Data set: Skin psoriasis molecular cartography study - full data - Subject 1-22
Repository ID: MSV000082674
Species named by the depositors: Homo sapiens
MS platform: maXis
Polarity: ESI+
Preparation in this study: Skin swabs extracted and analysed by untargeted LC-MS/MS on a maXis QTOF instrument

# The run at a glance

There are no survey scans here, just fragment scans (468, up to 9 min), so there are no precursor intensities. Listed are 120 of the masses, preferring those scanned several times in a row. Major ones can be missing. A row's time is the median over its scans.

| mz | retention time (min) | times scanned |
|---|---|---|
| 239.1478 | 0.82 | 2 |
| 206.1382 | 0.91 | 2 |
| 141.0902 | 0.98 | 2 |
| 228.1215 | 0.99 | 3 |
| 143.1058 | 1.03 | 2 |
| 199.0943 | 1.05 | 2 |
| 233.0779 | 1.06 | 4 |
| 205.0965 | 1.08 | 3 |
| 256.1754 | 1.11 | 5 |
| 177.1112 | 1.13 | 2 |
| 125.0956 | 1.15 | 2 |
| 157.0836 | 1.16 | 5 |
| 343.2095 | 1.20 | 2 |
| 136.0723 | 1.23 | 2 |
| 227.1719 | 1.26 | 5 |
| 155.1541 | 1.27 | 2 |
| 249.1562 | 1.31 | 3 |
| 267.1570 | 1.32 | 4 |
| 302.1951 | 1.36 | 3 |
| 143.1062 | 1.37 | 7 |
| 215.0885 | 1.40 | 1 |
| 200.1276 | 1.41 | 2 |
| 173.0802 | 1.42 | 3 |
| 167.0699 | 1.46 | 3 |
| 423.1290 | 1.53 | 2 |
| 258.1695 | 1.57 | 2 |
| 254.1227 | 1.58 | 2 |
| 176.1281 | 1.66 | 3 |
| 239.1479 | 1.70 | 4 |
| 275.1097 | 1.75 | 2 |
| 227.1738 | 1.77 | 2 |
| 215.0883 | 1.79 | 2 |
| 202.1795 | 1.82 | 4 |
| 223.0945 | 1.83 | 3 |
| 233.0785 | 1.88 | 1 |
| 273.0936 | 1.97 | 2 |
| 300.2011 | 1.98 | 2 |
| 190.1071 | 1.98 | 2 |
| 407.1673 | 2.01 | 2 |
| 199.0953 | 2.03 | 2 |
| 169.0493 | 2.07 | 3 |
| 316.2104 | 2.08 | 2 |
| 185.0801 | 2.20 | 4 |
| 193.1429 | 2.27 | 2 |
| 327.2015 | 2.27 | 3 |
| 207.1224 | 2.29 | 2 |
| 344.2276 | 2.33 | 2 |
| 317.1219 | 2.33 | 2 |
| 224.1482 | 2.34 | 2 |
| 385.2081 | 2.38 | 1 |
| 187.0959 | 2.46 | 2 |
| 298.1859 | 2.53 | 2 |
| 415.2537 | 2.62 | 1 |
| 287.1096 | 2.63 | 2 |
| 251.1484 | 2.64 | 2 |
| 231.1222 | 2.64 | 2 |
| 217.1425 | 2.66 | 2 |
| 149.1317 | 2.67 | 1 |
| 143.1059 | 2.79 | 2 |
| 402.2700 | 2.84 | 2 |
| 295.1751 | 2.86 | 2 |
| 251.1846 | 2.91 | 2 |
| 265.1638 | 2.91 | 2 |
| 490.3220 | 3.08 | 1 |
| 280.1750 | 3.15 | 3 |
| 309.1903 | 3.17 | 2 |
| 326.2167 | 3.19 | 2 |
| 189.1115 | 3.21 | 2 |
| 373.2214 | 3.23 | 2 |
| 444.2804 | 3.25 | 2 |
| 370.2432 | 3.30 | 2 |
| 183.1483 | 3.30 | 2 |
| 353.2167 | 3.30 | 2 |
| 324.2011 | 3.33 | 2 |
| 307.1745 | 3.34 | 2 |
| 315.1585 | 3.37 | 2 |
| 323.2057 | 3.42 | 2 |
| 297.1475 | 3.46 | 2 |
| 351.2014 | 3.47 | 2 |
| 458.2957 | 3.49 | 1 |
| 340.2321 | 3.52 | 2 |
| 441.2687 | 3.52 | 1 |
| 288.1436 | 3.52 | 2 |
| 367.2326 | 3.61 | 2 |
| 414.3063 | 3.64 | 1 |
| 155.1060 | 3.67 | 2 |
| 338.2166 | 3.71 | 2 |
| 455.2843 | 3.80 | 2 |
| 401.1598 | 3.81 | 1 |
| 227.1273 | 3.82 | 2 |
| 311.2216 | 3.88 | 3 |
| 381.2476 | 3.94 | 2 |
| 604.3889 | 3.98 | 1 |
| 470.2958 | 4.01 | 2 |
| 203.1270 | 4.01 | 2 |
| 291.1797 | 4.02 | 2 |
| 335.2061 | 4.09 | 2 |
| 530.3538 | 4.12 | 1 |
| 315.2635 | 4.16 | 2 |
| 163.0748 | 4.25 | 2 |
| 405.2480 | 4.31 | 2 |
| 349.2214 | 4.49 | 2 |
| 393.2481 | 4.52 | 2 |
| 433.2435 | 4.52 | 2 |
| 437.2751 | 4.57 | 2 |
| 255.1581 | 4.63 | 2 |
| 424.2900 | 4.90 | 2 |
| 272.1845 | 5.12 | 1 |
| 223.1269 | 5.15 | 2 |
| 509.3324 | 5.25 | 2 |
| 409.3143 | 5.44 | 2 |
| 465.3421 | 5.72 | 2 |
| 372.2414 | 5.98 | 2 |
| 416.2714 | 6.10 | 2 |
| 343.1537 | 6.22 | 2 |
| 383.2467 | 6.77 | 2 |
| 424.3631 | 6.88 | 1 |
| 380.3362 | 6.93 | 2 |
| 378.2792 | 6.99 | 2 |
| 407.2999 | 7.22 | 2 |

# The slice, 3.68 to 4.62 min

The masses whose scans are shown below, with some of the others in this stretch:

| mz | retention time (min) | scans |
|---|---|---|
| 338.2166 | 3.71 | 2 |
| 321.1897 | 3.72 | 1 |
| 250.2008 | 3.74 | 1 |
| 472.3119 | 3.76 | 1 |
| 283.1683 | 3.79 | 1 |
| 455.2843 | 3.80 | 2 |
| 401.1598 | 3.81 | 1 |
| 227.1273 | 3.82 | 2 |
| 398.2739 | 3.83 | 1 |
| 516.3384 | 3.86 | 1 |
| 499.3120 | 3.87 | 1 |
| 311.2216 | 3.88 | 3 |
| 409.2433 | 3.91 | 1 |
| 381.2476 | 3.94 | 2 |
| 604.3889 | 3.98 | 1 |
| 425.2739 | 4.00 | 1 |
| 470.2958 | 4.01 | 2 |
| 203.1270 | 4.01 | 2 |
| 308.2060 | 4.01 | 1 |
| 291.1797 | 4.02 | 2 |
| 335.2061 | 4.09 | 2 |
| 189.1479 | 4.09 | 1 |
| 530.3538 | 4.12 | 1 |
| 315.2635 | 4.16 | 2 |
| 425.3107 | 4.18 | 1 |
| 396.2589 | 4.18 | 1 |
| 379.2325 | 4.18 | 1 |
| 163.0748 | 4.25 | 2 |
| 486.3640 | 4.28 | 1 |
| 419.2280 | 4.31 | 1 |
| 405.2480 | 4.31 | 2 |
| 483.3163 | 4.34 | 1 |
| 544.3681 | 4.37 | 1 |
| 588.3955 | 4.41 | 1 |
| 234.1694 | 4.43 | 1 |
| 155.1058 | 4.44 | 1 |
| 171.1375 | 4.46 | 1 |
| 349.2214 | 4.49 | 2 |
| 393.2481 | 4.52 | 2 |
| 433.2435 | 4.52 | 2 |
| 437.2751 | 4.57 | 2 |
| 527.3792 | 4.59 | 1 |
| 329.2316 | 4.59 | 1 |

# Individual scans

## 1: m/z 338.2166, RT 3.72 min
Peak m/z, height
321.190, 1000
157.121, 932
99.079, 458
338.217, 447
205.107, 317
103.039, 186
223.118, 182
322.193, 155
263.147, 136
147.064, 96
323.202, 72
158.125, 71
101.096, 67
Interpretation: Likely formula C15H28O7 ([M+NH4]+, ion C15H32NO7+).

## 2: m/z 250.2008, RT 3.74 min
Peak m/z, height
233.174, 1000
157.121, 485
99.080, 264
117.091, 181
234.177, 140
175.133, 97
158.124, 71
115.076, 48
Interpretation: Likely formula C12H24O4 ([M+NH4]+, ion C12H28NO4+).

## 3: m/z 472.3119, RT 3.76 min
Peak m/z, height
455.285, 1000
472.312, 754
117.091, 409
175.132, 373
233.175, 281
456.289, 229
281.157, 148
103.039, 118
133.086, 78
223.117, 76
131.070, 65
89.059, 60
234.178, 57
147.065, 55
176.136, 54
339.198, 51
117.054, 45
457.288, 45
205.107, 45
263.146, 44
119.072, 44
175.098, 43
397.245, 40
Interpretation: Likely formula C21H42O10 ([M+NH4]+, ion C21H46NO10+).

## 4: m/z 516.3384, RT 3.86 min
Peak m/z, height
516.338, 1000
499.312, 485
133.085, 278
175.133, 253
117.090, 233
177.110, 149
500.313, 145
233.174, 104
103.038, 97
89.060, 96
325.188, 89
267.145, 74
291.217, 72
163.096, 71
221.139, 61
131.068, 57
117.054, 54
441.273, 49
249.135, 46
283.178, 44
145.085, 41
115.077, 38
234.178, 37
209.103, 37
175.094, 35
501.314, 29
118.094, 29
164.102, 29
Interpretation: Likely formula C23H46O11 ([M+NH4]+, ion C23H50NO11+).

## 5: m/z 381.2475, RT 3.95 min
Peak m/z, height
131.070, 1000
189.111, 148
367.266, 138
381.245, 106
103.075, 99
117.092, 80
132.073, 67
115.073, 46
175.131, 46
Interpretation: Likely formula C18H36O8 ([M+H]+, ion C18H37O8+). Class: Organooxygen compounds.
Structure candidates for C18H36O8 [M+H]+, most likely first:
0.15 CC(O)COC(C)COC(C)COC(C)COC(C)COC(C)C(=O)O (in silico)
0.09 CC(O)COC(C)COC(C)COC(C)C(=O)OC(C)COC(C)CO
0.04 CC(O)COC(C)COC(C)COC(C)COC(C)COCCC(=O)O
0.72 other

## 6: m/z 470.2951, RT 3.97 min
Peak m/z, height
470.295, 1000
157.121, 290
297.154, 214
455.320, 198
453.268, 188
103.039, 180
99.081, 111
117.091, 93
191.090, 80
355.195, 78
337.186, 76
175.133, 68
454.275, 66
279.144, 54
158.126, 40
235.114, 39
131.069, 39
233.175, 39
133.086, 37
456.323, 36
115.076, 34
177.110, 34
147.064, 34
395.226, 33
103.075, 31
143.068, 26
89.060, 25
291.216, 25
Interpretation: Likely formula C21H40O10 ([M+NH4]+, ion C21H44NO10+).
Structure candidates for C21H40O10 [M+NH4]+, most likely first:
0.14 C=CCOCC(C)OCC(C)OCCOCCOCCOCCOCCOCC(=O)O (in silico)
0.86 other

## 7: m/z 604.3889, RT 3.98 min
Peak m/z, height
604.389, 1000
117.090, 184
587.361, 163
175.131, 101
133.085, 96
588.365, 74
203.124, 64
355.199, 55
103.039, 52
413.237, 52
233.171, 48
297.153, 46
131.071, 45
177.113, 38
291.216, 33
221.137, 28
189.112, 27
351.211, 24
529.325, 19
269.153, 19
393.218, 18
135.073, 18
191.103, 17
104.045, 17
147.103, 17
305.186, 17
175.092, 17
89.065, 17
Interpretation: Mass differences fit NH3 to 587.361. Fragments with one fitting formula: 103.039 C4H7O3+. No confident formula. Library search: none.

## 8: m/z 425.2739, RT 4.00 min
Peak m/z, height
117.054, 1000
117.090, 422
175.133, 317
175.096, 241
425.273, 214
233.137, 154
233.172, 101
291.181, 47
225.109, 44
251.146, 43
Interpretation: Likely formula C20H40O9 ([M+H]+, ion C20H41O9+).
Structure candidates for C20H40O9 [M+H]+, most likely first:
0.14 CC(O)COC(C)COC(C)COC(C)COC(C)COC(C)COCC(=O)O (in silico)
0.03 CC(CO)OCC(C)OCC(C)OCC(C)OCC(C)OCC(C)OCC(=O)O (in silico)
0.83 other

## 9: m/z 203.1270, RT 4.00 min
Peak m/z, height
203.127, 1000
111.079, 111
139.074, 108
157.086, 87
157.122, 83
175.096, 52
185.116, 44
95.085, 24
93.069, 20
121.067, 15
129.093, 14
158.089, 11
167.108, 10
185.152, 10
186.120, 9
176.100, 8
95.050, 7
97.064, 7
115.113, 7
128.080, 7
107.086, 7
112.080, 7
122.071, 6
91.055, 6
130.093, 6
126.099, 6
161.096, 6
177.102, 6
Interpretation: Likely formula C10H18O4 ([M+H]+, ion C10H19O4+).
Structure candidates for C10H18O4 [M+H]+, most likely first:
0.15 8-ethoxy-8-oxooctanoic acid, CCOC(=O)CCCCCCC(=O)O
0.85 other

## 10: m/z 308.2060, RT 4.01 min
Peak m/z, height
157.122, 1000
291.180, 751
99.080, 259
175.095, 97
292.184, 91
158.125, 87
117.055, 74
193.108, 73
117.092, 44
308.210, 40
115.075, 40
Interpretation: Likely formula C14H26O6 ([M+NH4]+, ion C14H30NO6+).

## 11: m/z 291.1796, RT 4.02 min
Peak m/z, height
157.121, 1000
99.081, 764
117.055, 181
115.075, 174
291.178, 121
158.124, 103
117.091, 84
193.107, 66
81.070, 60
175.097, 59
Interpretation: Elutes with scan 10, and together they fit one molecule, C14H26O6, as [M+NH4]+ there and [M+H]+ here. So this ion is probably C14H27O6+.

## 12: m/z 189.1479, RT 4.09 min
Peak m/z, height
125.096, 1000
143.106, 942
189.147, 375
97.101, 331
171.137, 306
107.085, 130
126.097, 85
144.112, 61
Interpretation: Assigned product ions: 171.137 C10H19O2+, 143.106 C8H15O2+, 125.096 C8H13O+, 97.101 C7H13+. Likely formula C10H20O3 ([M+H]+, ion C10H21O3+). Class: Fatty Acyls.
Structure candidates for C10H20O3 [M+H]+, most likely first:
0.44 ethyl 8-hydroxyoctanoate, CCOC(=O)CCCCCCCO
0.03 r-ethyl-3-hydroxyoctanoate, CCCCCC(O)CC(=O)OCC
0.53 other

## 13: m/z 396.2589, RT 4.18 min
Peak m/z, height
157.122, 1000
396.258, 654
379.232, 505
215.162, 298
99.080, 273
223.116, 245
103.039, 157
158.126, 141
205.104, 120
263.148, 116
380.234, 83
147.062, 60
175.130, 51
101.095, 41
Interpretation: Fragments: 379.232 C18H35O8+, 157.122 C9H17O2+. Likely formula C18H34O8 ([M+NH4]+, ion C18H38NO8+). Class: Carboxylic acids and derivatives.

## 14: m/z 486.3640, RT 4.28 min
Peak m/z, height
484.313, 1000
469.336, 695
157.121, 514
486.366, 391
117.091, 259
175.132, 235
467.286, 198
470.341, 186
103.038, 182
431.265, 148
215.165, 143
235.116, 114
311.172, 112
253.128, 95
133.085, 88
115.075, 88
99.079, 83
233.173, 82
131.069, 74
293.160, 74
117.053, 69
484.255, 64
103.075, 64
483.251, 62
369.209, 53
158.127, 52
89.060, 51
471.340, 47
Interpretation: Mass differences fit NH3 to 469.336. Fragments with one fitting formula: 103.038 C4H7O3+, 89.060 C4H9O2+. No confident formula. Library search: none.

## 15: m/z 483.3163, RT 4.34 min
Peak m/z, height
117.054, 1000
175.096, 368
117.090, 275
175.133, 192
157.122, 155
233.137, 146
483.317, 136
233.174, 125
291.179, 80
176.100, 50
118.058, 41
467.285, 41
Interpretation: Likely formula C23H46O10 ([M+H]+, ion C23H47O10+).
Structure candidates for C23H46O10 [M+H]+, most likely first:
0.06 CC(O)COC(C)COC(C)COC(C)COC(C)COC(C)COC(C)COCC(=O)O (in silico)
0.04 CC(CO)OCC(C)OCC(C)OCC(C)OCC(C)OCC(C)OCC(C)OCC(=O)O (in silico)
0.90 other

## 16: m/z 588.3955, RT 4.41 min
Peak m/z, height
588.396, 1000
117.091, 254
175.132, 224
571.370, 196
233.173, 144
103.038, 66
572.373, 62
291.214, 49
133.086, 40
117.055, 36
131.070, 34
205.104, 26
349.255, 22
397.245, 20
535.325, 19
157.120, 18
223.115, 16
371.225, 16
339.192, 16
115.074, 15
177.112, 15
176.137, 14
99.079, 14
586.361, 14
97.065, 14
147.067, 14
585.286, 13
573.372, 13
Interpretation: Likely formula C27H54O12 ([M+NH4]+, ion C27H58NO12+).

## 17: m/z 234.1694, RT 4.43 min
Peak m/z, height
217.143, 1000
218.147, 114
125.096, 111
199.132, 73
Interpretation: Composition C11H24NO4+; not identified further.

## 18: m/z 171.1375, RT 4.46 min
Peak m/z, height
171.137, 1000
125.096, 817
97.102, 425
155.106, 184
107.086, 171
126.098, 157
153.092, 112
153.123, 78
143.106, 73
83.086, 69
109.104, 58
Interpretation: Fragment formulas: 155.106 C9H15O2+, 143.106 C8H15O2+, 125.096 C8H13O+, 107.086 C8H11+, 97.102 C7H13+, 83.086 C6H11+. Likely formula C10H18O2 ([M+H]+, ion C10H19O2+).

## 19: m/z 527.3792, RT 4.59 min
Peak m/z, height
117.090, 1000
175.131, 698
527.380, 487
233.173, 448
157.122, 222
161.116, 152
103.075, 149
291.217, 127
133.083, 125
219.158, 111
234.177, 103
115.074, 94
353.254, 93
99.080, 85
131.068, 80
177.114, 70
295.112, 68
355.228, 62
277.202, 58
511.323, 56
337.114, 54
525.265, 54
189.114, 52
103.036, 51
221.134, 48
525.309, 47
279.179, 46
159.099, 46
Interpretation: Fragments: 233.173 C12H25O4+, 175.131 C9H19O3+, 117.090 C6H13O2+. Likely formula C26H54O10 ([M+H]+, ion C26H55O10+). Class: Organooxygen compounds.

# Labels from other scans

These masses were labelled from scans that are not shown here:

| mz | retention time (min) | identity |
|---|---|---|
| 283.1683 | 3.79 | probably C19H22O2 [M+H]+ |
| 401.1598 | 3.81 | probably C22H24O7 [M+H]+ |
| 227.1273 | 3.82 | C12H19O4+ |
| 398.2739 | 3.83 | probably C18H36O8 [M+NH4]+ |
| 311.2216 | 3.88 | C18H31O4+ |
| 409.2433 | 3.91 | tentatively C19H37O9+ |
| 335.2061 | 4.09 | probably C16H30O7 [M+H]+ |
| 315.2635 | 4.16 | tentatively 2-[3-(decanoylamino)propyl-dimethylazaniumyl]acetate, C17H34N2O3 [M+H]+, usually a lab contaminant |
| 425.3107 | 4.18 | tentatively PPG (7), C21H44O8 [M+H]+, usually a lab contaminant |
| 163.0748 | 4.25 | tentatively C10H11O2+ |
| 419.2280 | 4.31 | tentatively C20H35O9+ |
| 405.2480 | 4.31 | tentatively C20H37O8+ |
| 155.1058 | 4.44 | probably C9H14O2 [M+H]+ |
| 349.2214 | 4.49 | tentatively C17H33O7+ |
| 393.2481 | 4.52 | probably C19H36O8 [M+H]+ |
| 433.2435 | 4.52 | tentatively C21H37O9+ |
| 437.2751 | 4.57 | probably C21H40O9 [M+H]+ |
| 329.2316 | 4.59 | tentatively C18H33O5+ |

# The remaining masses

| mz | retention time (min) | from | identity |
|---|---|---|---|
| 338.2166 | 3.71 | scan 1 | probably C15H28O7 [M+NH4]+ |
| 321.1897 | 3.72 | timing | probably [M+H]+ of the molecule that gives 338.2166 (C15H28O7) |
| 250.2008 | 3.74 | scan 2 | probably C12H24O4 [M+NH4]+ |
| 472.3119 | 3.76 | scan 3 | probably C21H42O10 [M+NH4]+ |
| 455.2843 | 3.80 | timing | probably [M+H]+ of the molecule that gives 472.3119 (C21H42O10) |
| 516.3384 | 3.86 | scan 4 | probably C23H46O11 [M+NH4]+ |
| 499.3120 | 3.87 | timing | probably [M+H]+ of the molecule that gives 516.3384 (C23H46O11) |
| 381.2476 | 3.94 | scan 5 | probably C18H36O8 [M+H]+ |
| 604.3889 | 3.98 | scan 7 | unknown |
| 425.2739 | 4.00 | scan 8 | probably C20H40O9 [M+H]+ |
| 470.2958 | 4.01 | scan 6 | probably C21H40O10 [M+NH4]+ |
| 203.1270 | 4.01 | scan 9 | probably C10H18O4 [M+H]+ |
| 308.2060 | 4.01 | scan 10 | probably C14H26O6 [M+NH4]+ |
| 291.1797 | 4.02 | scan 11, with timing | probably [M+H]+ of the molecule that gives 308.2060 (C14H26O6) |
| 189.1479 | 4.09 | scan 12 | probably C10H20O3 [M+H]+ |
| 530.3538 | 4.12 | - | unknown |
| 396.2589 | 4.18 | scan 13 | probably C18H34O8 [M+NH4]+ |
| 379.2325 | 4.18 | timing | probably [M+H]+ of the molecule that gives 396.2589 (C18H34O8) |
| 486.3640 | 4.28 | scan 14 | unknown |
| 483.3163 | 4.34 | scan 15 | probably C23H46O10 [M+H]+ |
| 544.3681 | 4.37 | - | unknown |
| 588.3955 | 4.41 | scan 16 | probably C27H54O12 [M+NH4]+ |
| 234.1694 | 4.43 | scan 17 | C11H24NO4+ |
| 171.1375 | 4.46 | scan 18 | probably C10H18O2 [M+H]+ |
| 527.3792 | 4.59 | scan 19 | probably C26H54O10 [M+H]+ |

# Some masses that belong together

- At 3.71 min, 2 masses probably come from one molecule, C15H28O7: 338.2166 [M+NH4]+ and 321.1897 [M+H]+.
- At 3.76 min, 2 masses probably come from one molecule, C21H42O10: 472.3119 [M+NH4]+ and 455.2843 [M+H]+.
- At 3.86 min, 2 masses probably come from one molecule, C23H46O11: 516.3384 [M+NH4]+ and 499.3120 [M+H]+.
- At 4.01 min, 2 masses probably come from one molecule, C14H26O6: 308.2060 [M+NH4]+ and 291.1797 [M+H]+.
- At 4.18 min, 2 masses probably come from one molecule, C18H34O8: 396.2589 [M+NH4]+ and 379.2325 [M+H]+.